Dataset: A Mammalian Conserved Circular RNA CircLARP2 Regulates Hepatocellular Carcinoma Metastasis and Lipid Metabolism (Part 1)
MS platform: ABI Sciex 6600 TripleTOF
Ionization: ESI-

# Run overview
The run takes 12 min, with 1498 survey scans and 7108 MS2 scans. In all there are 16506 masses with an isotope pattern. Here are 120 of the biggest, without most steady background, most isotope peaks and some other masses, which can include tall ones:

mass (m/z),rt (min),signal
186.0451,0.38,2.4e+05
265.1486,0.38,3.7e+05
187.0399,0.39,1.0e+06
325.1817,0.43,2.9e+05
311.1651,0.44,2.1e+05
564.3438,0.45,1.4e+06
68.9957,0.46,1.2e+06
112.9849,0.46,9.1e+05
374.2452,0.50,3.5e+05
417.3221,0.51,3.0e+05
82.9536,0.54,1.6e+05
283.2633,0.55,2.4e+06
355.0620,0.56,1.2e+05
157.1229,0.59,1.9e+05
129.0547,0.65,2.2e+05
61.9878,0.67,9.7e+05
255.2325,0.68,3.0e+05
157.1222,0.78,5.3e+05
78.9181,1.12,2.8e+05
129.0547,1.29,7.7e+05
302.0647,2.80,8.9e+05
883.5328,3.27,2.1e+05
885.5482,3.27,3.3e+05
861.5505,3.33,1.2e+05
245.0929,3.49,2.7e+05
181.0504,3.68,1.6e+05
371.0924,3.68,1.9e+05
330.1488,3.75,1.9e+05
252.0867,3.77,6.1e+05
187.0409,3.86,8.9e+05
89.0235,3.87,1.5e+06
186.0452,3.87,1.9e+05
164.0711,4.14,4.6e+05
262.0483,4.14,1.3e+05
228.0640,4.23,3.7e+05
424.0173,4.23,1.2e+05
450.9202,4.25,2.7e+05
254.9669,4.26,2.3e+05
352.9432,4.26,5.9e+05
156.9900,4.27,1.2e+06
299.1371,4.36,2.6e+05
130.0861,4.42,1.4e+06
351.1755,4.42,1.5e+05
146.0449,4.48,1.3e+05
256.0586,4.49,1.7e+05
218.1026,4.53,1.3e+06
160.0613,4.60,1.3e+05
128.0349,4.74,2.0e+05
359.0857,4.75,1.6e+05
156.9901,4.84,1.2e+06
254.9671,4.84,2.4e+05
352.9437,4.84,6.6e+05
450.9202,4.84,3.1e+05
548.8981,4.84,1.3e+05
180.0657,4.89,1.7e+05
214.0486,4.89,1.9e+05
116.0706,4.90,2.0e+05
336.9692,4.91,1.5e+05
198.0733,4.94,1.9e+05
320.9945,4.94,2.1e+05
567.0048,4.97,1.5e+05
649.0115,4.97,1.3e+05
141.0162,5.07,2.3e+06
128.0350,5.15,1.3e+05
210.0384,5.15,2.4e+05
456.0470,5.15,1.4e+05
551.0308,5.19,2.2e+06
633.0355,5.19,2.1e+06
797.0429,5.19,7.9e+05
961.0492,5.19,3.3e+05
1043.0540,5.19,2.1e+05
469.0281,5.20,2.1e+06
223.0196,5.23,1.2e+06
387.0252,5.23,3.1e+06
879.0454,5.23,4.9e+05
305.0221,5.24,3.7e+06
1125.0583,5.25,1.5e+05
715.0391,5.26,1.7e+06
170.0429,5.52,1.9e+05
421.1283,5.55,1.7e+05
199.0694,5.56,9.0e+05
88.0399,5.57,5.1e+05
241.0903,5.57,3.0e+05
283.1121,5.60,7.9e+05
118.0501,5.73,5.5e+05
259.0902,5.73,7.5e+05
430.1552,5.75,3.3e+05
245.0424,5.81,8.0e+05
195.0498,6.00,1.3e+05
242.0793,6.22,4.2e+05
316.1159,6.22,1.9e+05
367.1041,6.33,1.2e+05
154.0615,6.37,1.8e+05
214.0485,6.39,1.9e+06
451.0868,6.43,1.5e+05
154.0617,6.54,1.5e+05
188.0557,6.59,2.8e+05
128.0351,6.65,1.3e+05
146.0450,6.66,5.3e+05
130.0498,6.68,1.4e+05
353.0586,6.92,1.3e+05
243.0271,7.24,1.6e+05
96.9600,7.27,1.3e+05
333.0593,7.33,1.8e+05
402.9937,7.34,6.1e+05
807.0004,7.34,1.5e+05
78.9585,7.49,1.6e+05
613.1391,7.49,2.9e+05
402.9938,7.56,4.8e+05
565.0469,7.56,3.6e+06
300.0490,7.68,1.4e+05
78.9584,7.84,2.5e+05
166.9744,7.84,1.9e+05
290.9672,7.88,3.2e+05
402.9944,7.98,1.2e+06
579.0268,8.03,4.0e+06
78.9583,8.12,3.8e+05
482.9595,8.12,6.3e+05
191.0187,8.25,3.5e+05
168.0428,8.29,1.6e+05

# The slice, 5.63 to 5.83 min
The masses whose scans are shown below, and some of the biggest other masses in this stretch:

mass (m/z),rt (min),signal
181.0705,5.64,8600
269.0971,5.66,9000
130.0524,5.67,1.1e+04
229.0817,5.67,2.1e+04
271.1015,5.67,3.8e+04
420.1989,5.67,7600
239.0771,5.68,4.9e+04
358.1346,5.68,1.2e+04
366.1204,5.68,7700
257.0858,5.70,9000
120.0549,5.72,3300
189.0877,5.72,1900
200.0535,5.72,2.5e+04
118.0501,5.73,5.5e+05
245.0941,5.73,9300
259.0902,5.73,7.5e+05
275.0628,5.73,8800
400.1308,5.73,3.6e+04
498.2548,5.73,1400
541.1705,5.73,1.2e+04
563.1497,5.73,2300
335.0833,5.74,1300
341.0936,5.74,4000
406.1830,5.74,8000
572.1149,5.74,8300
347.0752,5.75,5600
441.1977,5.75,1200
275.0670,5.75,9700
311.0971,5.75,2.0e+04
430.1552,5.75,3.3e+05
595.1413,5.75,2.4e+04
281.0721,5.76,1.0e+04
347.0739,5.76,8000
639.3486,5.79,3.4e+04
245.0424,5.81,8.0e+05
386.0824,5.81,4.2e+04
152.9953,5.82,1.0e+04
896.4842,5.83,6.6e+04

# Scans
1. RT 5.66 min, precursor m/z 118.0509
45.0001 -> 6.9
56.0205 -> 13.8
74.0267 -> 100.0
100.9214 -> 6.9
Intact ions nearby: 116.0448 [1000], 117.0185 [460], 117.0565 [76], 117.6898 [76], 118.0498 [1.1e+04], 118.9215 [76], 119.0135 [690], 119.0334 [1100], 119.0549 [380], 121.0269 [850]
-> Composition C4H8NO3-; not identified further. A better scan would help confirm this. Some main peaks are unassigned, so the spectrum may be mixed.

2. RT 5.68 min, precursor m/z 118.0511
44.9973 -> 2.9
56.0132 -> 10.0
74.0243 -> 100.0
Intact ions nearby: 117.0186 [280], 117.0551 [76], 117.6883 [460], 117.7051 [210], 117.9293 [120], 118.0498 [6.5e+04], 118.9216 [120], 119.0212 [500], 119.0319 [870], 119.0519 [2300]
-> [M-H]- of C4H9NO3, probably threonine, CC(O)C(N)C(=O)O.
Ranked candidates for C4H9NO3 [M-H]-: threonine, CC(O)C(N)C(=O)O (73%); 1-amino-1,3-dihydroxybutan-2-one, CC(O)C(=O)C(N)O (5%); CC(O)C(O)C=NO (in silico) (3%); other (19%)
Annotated peaks: 56.0132 = C2H2NO- loss of C2H6O2; 74.0243 = C2H4NO2- glycinate

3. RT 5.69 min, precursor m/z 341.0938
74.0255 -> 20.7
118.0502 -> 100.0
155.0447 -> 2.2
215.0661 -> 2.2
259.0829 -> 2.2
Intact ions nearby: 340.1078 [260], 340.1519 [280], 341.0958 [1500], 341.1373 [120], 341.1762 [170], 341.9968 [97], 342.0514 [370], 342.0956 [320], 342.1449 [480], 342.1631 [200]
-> By mass alone: 118.0502 C4H8NO3-, 74.0255 C2H4NO2-. Possible markers: 74.0255 (glycinate). Ranked ion formulas (unconfirmed): C13H17N4O5S-, score 0.11. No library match.

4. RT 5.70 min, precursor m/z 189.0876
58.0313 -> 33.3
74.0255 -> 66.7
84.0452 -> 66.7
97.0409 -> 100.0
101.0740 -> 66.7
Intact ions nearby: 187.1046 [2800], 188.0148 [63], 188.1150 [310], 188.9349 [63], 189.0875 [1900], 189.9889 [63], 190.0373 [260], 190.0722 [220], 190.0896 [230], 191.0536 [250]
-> Ion formula probably C7H13N2O4-. Class: Carboxylic acids and derivatives.
Ranked candidates for C7H14N2O4 [M-H]-: alanyl-threonine, CC(N)C(=O)NC(C(=O)O)C(C)O (25%); other (75%)
Annotated peaks: 74.0255 = C2H4NO2- loss of C5H9NO2; 84.0452 = C4H6NO- loss of C3H7NO3; 97.0409 = C4H5N2O- loss of C3H8O3

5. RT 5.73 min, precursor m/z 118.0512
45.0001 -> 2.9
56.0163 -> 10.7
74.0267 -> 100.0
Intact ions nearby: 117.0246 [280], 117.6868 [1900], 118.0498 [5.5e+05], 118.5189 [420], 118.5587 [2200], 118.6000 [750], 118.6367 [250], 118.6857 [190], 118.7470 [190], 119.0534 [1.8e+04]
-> Composition C4H8NO3-; not identified further. A better scan would help confirm this. Some main peaks are unassigned, so the spectrum may be mixed.

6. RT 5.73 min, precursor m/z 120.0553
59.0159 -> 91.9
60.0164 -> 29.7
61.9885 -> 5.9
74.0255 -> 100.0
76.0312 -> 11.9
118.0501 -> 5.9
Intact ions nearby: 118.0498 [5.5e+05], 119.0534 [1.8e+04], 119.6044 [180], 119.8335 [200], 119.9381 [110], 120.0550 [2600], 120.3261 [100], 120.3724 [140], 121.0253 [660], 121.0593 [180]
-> By mass alone: 74.0255 C2H4NO2-. Possible markers: 74.0255 (glycinate). No formula scored well. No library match. The spectrum may be mixed.

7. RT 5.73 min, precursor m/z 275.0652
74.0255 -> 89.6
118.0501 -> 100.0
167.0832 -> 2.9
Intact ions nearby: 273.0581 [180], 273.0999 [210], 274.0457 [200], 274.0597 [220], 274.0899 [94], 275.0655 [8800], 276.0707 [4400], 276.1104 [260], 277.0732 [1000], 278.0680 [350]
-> By mass alone: 118.0501 C4H8NO3-, 74.0255 C2H4NO2-. Possible markers: 74.0255 (glycinate). No formula scored well. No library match.

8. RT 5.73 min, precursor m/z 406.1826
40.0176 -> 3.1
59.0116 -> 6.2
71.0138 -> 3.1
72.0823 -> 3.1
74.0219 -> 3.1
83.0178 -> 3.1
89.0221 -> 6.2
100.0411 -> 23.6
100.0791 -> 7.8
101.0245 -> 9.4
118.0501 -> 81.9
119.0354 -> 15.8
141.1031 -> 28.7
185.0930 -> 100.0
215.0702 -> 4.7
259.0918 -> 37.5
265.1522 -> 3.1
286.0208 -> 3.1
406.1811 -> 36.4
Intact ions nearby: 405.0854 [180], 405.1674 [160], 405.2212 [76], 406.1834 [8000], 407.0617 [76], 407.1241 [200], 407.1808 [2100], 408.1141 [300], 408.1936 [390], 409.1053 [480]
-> C16H28N3O9-; most likely C16H29N3O9 as [M-H]-. No structure assigned.
Annotated peaks: 100.0411 = C4H6NO2-; 101.0245 = C4H5O3-; 118.0501 = C4H8NO3-; 119.0354 = C4H7O4-; 141.1031 = C7H13N2O-; 185.0930 = C8H13N2O3-; 215.0702 = C13H11O3-; 259.0918 = C10H15N2O6- loss of C6H13NO3; 406.1811 = C16H28N3O9- (precursor)

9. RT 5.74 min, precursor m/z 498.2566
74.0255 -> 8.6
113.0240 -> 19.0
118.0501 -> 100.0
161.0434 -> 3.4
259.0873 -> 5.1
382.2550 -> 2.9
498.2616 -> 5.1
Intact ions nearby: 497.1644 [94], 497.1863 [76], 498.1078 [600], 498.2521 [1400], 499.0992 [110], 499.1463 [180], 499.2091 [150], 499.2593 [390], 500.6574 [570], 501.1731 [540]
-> By mass alone: 118.0501 C4H8NO3-, 74.0255 C2H4NO2-. No formula scored well. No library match.

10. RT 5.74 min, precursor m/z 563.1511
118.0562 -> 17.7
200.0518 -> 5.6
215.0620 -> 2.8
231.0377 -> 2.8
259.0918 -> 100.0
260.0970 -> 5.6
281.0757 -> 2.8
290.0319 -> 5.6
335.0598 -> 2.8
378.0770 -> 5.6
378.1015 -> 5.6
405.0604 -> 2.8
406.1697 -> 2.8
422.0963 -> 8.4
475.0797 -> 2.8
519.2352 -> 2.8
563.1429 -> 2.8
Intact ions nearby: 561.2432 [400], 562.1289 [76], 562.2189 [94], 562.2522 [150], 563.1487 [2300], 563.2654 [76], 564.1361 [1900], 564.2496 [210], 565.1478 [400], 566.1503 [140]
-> Ranked ion formulas (unconfirmed): C18H32N2O16P-, score 0.08. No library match.

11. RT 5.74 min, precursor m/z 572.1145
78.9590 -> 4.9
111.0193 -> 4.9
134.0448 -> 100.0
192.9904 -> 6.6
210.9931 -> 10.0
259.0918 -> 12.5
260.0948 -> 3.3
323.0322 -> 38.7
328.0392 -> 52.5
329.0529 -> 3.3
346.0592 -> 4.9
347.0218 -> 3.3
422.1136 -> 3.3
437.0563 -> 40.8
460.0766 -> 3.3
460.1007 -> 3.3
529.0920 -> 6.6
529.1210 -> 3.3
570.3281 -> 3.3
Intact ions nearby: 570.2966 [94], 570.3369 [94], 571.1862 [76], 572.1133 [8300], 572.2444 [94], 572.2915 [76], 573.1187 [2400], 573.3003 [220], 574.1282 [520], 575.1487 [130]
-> Ranked ion formulas (unconfirmed): C18H27N3O16P-, score 0.29. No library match.

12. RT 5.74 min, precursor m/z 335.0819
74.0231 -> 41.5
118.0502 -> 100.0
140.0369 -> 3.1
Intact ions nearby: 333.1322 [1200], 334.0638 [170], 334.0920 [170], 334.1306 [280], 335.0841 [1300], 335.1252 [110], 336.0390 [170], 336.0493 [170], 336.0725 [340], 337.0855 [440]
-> By mass alone: 118.0502 C4H8NO3-. Ranked ion formulas (unconfirmed): C14H15N4O4S-, score 0.46. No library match.

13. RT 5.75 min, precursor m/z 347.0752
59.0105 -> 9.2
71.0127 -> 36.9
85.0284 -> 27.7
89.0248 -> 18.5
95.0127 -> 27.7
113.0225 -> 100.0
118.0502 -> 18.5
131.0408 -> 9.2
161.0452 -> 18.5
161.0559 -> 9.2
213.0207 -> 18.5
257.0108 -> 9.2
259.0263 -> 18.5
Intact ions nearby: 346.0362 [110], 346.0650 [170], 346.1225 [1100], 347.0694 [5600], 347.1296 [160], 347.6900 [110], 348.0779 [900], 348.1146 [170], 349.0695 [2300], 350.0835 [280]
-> Ion formula probably C11H20ClO10-. Another ion of the same compound would help confirm this. Some main peaks are unassigned, so the spectrum may be mixed.

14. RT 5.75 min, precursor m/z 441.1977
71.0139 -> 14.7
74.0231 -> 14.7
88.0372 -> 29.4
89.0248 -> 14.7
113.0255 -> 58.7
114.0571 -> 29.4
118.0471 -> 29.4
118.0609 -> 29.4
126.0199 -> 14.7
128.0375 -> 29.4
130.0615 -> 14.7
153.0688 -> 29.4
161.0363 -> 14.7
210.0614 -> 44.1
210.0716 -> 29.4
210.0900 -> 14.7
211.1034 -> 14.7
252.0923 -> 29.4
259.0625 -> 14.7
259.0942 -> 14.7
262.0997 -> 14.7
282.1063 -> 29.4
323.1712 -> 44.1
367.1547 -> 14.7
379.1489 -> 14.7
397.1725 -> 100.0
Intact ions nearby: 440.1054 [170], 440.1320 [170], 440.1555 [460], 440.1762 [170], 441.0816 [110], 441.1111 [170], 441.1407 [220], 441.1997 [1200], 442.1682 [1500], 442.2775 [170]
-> By mass alone: 126.0199 C5H4NO3-, 114.0571 C5H8NO2-, 113.0255 C5H5O3-, 89.0248 C3H5O3-, 71.0139 C3H3O2-. Possible markers: 113.0255 (hexuronic acid or hexose fragment). No formula scored well. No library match.

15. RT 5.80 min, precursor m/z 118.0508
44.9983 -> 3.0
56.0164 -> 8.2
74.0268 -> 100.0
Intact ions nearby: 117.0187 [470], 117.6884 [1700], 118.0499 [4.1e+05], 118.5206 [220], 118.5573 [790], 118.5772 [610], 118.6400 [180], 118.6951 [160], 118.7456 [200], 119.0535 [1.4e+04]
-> Composition C4H8NO3-; not identified further. A better scan would help confirm this. Some main peaks are unassigned, so the spectrum may be mixed.

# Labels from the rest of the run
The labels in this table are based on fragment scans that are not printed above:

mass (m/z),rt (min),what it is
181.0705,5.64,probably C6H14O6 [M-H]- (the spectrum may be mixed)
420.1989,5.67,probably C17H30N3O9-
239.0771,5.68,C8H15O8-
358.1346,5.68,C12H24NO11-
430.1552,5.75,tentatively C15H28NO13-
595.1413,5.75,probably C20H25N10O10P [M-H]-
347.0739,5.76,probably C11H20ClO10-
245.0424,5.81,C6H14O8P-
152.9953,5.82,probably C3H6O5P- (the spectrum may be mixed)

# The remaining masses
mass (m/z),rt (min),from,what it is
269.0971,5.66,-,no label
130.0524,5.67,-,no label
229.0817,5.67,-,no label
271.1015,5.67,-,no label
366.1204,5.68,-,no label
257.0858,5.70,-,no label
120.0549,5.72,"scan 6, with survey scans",probably an isotope peak of 118.0501
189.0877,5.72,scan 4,tentatively C7H13N2O4-
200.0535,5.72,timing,probably [M-H+CH3COONa]- of the molecule that gives 118.0501 (likely threonine)
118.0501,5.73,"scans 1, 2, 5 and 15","likely threonine, C4H9NO3 [M-H]-"
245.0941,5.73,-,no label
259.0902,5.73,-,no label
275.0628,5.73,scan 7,no label
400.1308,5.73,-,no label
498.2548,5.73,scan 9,no label
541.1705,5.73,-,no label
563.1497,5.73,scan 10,no label
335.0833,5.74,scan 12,no label
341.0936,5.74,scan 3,no label
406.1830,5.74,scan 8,probably C16H29N3O9 [M-H]-
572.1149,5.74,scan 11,no label
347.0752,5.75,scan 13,tentatively C11H20ClO10- (the spectrum may be mixed)
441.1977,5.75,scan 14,no label
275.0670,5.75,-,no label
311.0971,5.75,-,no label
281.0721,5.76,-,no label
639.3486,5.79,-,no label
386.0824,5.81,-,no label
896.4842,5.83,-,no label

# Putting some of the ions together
- At 5.73 min, 2 masses probably come from one molecule, likely threonine (C4H9NO3): 118.0501 [M-H]- and 200.0535 [M-H+CH3COONa]-.